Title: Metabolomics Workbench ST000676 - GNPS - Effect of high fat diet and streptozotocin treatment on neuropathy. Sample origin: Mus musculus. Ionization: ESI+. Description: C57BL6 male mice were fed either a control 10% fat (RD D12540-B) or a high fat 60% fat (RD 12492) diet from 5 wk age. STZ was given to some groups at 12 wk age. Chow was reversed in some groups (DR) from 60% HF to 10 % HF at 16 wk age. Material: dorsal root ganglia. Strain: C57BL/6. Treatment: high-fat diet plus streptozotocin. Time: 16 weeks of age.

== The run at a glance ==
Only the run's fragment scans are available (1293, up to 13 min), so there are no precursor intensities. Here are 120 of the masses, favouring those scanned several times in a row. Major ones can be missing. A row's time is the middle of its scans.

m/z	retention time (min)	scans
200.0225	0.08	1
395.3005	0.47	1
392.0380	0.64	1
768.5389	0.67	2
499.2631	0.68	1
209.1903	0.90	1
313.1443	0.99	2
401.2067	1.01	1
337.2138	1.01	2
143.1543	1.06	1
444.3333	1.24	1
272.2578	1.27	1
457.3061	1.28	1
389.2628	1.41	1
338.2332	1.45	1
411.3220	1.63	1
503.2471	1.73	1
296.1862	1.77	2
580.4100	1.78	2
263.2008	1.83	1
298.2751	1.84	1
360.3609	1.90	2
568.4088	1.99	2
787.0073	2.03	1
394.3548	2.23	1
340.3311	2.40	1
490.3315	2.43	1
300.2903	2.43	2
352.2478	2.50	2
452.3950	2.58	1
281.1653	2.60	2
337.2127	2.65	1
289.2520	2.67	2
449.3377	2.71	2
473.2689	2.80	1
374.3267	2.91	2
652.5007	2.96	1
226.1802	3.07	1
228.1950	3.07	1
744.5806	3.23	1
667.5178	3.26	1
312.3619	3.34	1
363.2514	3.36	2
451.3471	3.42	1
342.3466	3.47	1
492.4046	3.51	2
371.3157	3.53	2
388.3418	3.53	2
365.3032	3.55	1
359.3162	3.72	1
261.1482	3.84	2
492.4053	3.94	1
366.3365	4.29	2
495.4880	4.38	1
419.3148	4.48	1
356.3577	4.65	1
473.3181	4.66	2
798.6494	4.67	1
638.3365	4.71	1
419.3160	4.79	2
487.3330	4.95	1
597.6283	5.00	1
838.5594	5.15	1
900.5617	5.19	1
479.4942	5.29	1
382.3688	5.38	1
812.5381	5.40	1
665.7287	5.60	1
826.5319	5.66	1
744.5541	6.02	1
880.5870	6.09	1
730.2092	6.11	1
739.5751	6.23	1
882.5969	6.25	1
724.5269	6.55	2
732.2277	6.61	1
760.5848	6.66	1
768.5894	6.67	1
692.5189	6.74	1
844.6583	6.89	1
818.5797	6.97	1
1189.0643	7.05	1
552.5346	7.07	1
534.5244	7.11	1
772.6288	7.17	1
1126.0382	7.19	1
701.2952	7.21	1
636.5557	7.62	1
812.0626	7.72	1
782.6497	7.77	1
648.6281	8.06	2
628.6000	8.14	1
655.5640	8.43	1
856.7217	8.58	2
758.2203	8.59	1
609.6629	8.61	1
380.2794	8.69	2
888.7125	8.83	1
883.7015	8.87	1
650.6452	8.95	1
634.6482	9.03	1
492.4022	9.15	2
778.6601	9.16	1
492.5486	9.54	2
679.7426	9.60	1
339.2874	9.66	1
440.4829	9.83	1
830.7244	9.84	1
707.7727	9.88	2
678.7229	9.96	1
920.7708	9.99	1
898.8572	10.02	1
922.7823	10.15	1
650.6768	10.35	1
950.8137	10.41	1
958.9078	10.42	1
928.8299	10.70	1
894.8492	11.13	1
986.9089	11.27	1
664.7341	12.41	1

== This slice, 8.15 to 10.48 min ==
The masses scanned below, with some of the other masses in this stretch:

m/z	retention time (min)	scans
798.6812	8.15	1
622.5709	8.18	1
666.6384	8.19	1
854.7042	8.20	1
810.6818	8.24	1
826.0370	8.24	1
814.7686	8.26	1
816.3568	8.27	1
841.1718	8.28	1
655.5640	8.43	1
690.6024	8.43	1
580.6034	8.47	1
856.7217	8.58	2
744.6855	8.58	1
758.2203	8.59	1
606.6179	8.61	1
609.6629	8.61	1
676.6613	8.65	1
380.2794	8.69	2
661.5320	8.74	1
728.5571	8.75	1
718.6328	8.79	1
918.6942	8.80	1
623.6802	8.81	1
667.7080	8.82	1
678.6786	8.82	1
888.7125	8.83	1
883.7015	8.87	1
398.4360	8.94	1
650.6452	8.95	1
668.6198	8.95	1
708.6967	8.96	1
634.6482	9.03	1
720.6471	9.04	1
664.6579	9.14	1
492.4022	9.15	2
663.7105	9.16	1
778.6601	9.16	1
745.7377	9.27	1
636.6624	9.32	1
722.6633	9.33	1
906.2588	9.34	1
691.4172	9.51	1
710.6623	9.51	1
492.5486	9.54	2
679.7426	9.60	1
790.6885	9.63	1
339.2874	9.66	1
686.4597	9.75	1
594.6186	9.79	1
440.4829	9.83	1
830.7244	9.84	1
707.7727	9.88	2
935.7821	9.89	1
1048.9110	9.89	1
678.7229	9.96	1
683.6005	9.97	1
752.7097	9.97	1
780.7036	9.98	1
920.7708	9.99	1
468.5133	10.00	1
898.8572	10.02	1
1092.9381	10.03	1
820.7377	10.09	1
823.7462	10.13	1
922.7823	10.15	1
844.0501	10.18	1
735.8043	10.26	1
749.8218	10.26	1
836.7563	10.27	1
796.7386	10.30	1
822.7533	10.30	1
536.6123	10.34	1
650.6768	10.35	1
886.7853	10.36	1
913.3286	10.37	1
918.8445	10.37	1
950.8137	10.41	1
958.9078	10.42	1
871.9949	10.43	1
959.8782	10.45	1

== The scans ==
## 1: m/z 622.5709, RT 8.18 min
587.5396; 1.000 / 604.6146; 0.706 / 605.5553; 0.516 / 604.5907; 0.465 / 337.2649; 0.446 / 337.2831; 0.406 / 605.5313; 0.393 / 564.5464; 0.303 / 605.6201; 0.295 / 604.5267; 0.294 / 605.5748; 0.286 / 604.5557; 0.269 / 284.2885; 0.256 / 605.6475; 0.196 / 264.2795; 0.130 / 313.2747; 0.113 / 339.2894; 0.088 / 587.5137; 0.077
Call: Likely inorganic or metal-containing ion. (p = 0.65)

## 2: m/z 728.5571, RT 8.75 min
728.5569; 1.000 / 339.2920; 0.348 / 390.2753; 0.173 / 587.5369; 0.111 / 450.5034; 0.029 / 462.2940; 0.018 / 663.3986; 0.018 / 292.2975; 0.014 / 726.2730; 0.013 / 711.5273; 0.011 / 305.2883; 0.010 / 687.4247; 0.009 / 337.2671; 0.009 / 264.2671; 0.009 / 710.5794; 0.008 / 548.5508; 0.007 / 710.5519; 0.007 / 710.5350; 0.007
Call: Probably PE O-36:3, C41H78NO7P, as [M+H]+. This scan alone may not settle the call. (p = 0.88).
Peaks: 728.5569 precursor; 450.5034 C31H64N+; 390.2753 C20H41NO4P+; 339.2920 C24H37N+•

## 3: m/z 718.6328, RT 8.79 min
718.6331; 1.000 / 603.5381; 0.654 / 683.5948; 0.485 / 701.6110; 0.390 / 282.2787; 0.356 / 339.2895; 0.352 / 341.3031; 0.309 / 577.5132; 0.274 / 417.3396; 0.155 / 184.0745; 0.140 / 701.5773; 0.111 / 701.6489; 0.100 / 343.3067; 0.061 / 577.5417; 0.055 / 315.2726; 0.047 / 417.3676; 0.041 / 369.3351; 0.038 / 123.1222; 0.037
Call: Ion formula C45H84NO5+; adduct and structure open. (p = 0.99).
Peaks: 718.6331 precursor; 701.6110 C45H81O5+ (NH3 lost); 683.5948 C45H79O4+ (H2O + NH3 lost); 369.3351 C23H45O3+; 339.2895 C21H39O3+; 282.2787 C18H36NO+

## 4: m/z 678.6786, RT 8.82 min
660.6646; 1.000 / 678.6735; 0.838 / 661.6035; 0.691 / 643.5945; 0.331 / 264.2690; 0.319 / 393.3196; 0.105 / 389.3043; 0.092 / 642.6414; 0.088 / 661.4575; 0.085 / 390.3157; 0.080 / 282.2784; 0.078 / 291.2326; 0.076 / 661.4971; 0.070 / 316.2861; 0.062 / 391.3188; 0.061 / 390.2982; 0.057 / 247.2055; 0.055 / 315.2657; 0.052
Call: Cer 18:1;O2/26:0, C44H87NO3, [M+H]+; ceramide by its class-specific fragments. Double-bond positions are not determined.
Peaks: 678.6735 precursor; 660.6646 C44H86NO2+ (H2O lost); 316.2861 C18H38NO3+; 291.2326 C19H31O2+; 282.2784 C18H36NO+; 264.2690 C18H34N+; 247.2055 C17H27O+

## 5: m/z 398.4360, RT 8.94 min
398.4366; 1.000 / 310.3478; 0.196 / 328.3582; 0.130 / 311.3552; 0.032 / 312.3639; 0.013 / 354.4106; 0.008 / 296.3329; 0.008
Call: Ion formula C26H56NO+; adduct and structure open. (p = 0.99).
Peaks: 398.4366 precursor; 354.4106 C24H52N+ (C2H4O lost); 328.3582 C21H46NO+ (C5H10 lost); 312.3639 C21H46N+ (C5H10O lost); 310.3478 C21H44N+ (C5H12O lost)

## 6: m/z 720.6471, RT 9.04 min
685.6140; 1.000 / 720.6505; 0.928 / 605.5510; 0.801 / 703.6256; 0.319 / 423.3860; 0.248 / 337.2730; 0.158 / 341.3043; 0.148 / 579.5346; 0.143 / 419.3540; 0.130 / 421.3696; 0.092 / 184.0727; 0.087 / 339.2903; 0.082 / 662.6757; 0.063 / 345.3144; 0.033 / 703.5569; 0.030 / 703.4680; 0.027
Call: diacylglycerol; DG 42:3; C45H82O5; [M+NH4]+.
Peaks: 720.6505 precursor; 703.6256 C45H83O5+ (NH3 lost); 685.6140 C45H81O4+ (H2O + NH3 lost); 605.5510 C39H73O4+; 579.5346 C37H71O4+; 421.3696 C27H49O3+; 419.3540 C27H47O3+; 341.3043 C21H41O3+; 339.2903 C21H39O3+; 337.2730 C21H37O3+

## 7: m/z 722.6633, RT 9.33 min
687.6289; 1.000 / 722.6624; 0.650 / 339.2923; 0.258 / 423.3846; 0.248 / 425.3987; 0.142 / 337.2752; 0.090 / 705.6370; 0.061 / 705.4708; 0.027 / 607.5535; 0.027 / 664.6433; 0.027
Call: Ion formula C45H88NO5+; adduct and structure open. (p = 1.00). Likely class: Glycerolipids.
Peaks: 722.6624 precursor; 705.6370 C45H85O5+ (NH3 lost); 687.6289 C45H83O4+ (H2O + NH3 lost); 425.3987 C27H53O3+; 423.3846 C27H51O3+; 339.2923 C24H37N+•; 337.2752 C21H37O3+

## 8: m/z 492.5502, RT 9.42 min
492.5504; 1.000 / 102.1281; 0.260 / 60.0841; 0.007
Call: Ion formula C34H70N+; adduct and structure open. (p = 0.98).
Peaks: 492.5504 precursor; 102.1281 C6H16N+

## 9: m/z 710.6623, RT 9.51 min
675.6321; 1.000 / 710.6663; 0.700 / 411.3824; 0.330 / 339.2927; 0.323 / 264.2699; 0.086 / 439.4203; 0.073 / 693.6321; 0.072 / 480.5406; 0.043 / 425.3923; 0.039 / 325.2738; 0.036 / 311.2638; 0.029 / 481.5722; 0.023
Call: Ion formula C44H88NO5+; adduct and structure open. (p = 1.00). Likely class: Glycerolipids.
Peaks: 710.6663 precursor; 675.6321 C44H83O4+ (H2O + NH3 lost); 411.3824 C26H51O3+; 339.2927 C24H37N+•; 264.2699 C18H34N+

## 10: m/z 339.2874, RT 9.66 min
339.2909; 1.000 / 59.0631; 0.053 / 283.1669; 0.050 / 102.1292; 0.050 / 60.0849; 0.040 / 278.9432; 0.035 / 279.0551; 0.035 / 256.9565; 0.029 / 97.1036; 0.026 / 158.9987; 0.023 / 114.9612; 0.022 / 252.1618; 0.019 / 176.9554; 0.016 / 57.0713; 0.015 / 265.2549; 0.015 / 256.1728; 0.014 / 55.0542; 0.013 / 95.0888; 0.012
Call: Best ion formula, uncertain: C21H39O3+. Possibly formed in the source.

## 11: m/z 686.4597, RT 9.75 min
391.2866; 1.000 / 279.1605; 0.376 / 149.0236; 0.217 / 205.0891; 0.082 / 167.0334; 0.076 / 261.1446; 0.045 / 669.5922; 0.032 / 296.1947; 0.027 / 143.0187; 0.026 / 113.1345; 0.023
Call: Best ion formula, uncertain: C40H64NO8+. This ion alone may not settle the call. (p = 0.63).
Peaks: 279.1605 C16H23O4+; 167.0334 C8H7O4+; 149.0236 C8H5O3+

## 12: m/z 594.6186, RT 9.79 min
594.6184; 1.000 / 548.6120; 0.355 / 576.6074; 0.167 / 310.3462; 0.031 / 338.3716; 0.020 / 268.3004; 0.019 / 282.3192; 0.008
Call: Likely formula C39H79NO2 ([M+H]+, ion C39H80NO2+). (p = 0.97).
Peaks: 594.6184 precursor; 576.6074 C39H78NO+ (H2O lost); 548.6120 C38H78N+ (CH2O2 lost); 310.3462 C21H44N+; 268.3004 C18H38N+

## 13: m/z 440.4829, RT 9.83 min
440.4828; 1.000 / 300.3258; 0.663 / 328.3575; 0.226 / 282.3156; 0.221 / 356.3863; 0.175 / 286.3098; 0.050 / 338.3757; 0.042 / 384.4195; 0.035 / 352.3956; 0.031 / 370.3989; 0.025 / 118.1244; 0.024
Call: Ion formula C29H62NO+; adduct and structure open. This scan alone may not settle the call. (p = 0.96).
Peaks: 440.4828 precursor; 384.4195 C25H54NO+ (C4H8 lost); 352.3956 C24H50N+ (C5H12O lost); 328.3575 C21H46NO+; 300.3258 C19H42NO+; 286.3098 C18H40NO+; 282.3156 C19H40N+

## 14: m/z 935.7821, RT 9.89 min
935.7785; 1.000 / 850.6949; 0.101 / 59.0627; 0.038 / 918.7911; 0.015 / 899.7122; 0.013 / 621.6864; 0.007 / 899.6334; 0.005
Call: Best ion formula, uncertain: C59H103N2O6+. This ion alone may not settle the call. (p = 0.77).
Peaks: 935.7785 precursor; 850.6949 C54H92NO6+ (C5H11N lost)

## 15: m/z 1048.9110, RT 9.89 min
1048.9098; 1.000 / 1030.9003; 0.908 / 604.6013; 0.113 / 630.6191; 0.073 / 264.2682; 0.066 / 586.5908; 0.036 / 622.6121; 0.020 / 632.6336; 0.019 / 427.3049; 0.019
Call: Best ion formula, uncertain: C64H122NO9+. (p = 0.89).
Peaks: 1048.9098 precursor; 1030.9003 C64H120NO8+ (H2O lost); 630.6191 C42H80NO2+; 604.6013 C40H78NO2+; 586.5908 C40H76NO+; 264.2682 C18H34N+

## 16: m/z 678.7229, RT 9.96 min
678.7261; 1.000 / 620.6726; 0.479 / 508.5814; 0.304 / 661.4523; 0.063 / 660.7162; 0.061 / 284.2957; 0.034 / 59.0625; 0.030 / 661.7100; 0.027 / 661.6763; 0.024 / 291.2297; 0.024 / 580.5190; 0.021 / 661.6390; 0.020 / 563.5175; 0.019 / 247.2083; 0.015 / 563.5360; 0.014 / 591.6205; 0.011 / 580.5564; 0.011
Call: Likely inorganic or metal-containing ion. (p = 0.80)

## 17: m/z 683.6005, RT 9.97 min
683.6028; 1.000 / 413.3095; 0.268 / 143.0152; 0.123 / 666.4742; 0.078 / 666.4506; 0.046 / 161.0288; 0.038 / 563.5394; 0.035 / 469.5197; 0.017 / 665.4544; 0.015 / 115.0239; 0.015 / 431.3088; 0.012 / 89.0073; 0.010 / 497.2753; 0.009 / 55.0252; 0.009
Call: Best ion formula, uncertain: C42H83O4S+. This ion alone may not settle the call. (p = 0.83).
Peaks: 683.6028 precursor; 563.5394 C37H71O3+; 413.3095 C24H45O3S+

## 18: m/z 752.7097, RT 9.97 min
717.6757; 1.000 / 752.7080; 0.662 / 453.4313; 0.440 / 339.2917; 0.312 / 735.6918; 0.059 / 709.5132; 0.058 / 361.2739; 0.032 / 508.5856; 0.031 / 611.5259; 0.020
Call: Precursor ion composition C47H94NO5+; no structure assigned.
Peaks: 752.7080 precursor; 717.6757 C47H89O4+ (H2O + NH3 lost); 453.4313 C29H57O3+; 339.2917 C24H37N+•

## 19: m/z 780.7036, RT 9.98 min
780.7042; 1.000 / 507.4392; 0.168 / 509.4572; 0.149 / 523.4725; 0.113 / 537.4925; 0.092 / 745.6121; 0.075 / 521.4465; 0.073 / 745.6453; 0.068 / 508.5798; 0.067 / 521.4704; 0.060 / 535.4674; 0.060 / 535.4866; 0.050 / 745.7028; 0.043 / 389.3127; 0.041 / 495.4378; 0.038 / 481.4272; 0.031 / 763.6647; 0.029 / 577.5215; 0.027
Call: Best ion formula, uncertain: C48H94NO6+. (p = 0.76). Likely class: Glycerolipids.
Peaks: 780.7042 precursor; 577.5215 C37H69O4+; 523.4725 C33H63O4+; 521.4465 C32H59NO4+•; 509.4572 C32H61O4+; 508.5798 C35H74N+; 507.4392 C32H59O4+; 481.4272 C30H57O4+

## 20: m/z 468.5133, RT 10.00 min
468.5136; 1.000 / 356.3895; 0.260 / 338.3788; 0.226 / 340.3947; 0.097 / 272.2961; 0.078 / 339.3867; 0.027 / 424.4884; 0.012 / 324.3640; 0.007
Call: Likely formula C31H66NO ([M]+, ion C31H66NO+). (p = 0.84).
Peaks: 468.5136 precursor; 424.4884 C29H62N+ (C2H4O lost); 356.3895 C23H50NO+; 340.3947 C23H50N+; 338.3788 C23H48N+; 272.2961 C17H38NO+

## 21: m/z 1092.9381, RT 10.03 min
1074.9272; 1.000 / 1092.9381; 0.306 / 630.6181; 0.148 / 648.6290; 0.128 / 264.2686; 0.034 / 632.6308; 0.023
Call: Likely formula C66H125NO10 ([M+H]+, ion C66H126NO10+). (p = 0.99).
Peaks: 1092.9381 precursor; 1074.9272 C66H124NO9+ (H2O lost); 648.6290 C42H82NO3+; 630.6181 C42H80NO2+
Possible structures for C66H125NO10 [M+H]+ (probability): CCCCCCC=CCCCCCCCCCC(=O)OC1C(OCC(NC(=O)C(O)CCCCCCCCCCCCCCCCCCCCCC)C(O)C=CCCCCCCCCCCCCC)OC(CO)C(O)C1O 15%; other 85%

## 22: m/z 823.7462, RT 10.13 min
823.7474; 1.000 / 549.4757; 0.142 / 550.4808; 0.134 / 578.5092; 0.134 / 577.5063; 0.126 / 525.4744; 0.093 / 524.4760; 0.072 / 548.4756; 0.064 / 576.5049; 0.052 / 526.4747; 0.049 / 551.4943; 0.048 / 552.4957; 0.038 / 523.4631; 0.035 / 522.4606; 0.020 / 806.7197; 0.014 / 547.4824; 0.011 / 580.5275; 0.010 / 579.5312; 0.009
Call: Best ion formula, uncertain: C50H99N2O6+. (p = 0.58).
Peaks: 823.7474 precursor; 806.7197 C50H96NO6+ (NH3 lost); 580.5275 C36H70NO4+; 577.5063 C36H67NO4+•; 550.4808 C34H64NO4+; 549.4757 C34H63NO4+•

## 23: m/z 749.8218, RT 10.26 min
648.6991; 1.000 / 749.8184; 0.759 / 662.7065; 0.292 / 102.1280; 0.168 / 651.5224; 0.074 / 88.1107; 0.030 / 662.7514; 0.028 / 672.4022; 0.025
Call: Tentative formulas, best first: C50H105N2O+, score 0.33. Low-mass fragments fit 102.1280 C6H16N+.

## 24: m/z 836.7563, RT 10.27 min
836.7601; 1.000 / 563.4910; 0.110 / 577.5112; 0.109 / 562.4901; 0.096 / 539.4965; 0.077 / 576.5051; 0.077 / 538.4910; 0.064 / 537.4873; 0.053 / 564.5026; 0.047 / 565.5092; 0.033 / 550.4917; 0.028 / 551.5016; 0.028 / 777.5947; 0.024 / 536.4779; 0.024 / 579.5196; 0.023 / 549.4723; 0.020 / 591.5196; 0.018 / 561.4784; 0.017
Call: Best ion formula, uncertain: C52H100NO6+. The selected precursor is its M+2 isotope peak.

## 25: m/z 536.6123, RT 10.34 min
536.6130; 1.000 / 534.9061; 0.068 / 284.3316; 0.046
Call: Likely formula C37H78N ([M]+, ion C37H78N+).

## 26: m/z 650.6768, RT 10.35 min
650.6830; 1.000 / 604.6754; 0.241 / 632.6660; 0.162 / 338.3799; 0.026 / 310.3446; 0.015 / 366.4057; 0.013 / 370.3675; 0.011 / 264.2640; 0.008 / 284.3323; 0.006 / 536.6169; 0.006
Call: Likely inorganic or metal-containing ion. (p = 0.80)

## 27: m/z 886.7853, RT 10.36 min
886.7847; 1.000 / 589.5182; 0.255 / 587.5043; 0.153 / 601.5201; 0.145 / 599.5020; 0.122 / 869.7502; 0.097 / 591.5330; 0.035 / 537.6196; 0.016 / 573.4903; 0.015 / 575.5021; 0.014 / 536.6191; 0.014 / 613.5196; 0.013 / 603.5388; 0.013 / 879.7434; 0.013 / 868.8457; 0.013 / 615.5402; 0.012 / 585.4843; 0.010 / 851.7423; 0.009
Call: Ion formula C56H104NO6+; adduct and structure open. (p = 1.00).
Peaks: 886.7847 precursor; 613.5196 C40H69O4+; 601.5201 C39H69O4+; 599.5020 C39H67O4+; 591.5330 C38H71O4+; 589.5182 C38H69O4+; 587.5043 C38H67O4+; 575.5021 C37H67O4+; 573.4903 C37H65O4+

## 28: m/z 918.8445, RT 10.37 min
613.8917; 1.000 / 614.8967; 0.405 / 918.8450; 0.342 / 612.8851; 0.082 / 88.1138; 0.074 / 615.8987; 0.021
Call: Best ion formula, uncertain: C58H112NO6+. This scan alone may not settle the call. Some main peaks are unassigned, so the spectrum may be mixed.

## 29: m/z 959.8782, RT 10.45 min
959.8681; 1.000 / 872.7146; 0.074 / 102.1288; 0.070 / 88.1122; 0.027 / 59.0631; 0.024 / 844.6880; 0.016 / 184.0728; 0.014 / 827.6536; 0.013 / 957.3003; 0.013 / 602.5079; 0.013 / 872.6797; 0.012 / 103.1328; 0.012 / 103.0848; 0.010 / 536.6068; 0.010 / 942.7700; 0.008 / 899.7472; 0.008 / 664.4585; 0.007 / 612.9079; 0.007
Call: Best ion formula, uncertain: C61H116NO6+. The selected precursor is its M+1 isotope peak.

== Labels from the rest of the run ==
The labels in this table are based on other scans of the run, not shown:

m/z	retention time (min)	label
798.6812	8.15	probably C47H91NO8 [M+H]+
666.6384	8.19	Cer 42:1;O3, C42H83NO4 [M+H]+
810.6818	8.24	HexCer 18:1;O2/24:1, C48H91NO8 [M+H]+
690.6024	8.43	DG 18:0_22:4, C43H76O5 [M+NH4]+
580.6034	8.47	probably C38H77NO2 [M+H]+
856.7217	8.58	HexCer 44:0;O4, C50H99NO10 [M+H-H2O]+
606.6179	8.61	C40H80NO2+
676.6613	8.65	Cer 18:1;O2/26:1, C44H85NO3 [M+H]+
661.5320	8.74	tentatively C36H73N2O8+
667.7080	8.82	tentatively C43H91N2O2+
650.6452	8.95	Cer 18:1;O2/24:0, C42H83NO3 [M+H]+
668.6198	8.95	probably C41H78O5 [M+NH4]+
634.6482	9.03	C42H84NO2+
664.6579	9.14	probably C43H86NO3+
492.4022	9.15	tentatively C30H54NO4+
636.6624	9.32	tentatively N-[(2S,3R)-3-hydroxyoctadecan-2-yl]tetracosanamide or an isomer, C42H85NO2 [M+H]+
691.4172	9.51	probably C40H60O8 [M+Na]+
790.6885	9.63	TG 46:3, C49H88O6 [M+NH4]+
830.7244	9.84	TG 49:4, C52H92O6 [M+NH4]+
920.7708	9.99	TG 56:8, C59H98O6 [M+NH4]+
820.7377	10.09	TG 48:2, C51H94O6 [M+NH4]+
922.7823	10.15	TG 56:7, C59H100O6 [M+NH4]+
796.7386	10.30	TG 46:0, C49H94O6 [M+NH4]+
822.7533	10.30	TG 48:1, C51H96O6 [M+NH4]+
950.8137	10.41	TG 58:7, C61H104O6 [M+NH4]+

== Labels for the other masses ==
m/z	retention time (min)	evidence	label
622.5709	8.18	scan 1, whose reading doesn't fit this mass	unassigned
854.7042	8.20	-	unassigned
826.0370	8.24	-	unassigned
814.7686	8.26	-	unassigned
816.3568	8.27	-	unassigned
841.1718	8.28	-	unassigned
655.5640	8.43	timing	probably [M+H-H2O]+ of the molecule that gives 690.6024 (DG 18:0_22:4)
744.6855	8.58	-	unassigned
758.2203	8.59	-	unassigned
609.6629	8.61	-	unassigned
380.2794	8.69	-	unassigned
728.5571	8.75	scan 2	likely PE O-36:3, C41H78NO7P [M+H]+
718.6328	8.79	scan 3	C45H84NO5+
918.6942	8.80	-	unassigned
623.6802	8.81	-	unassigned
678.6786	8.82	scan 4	Cer 18:1;O2/26:0, C44H87NO3 [M+H]+
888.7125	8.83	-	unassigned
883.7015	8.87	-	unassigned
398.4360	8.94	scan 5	C26H56NO+
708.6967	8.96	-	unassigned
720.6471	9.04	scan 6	DG 42:3, C45H82O5 [M+NH4]+
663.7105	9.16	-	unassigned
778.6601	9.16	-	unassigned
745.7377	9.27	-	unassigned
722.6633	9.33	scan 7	C45H88NO5+
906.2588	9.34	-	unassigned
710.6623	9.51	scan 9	C44H88NO5+
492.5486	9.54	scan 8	C34H70N+
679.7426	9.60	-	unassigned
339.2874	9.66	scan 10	tentatively C21H39O3+
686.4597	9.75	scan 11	tentatively C40H64NO8+
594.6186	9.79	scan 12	probably C39H79NO2 [M+H]+
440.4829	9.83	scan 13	probably C29H62NO+
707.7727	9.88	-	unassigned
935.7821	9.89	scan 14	tentatively C59H103N2O6+
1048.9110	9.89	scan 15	tentatively C64H122NO9+
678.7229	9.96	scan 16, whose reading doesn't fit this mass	unassigned
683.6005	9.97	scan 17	tentatively C42H83O4S+
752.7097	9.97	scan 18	C47H94NO5+
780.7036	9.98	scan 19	tentatively C48H94NO6+
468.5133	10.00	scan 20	probably C31H66NO [M]+
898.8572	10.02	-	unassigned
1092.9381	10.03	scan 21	probably C66H125NO10 [M+H]+
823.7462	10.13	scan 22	tentatively C50H99N2O6+
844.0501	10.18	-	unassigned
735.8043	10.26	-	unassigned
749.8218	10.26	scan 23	unassigned
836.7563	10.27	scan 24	perhaps an isotope peak of C52H100NO6+
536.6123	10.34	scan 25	probably C37H78N [M]+
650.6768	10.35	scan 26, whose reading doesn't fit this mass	unassigned
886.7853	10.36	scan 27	C56H104NO6+
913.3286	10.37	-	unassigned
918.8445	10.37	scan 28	tentatively C58H112NO6+ (the spectrum may be mixed)
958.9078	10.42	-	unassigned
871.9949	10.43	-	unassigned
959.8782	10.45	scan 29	perhaps an isotope peak of C61H116NO6+

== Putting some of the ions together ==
- At 8.43 min, 2 masses probably come from one molecule, DG 18:0_22:4 (C43H76O5): 690.6024 [M+NH4]+ and 655.5640 [M+H-H2O]+.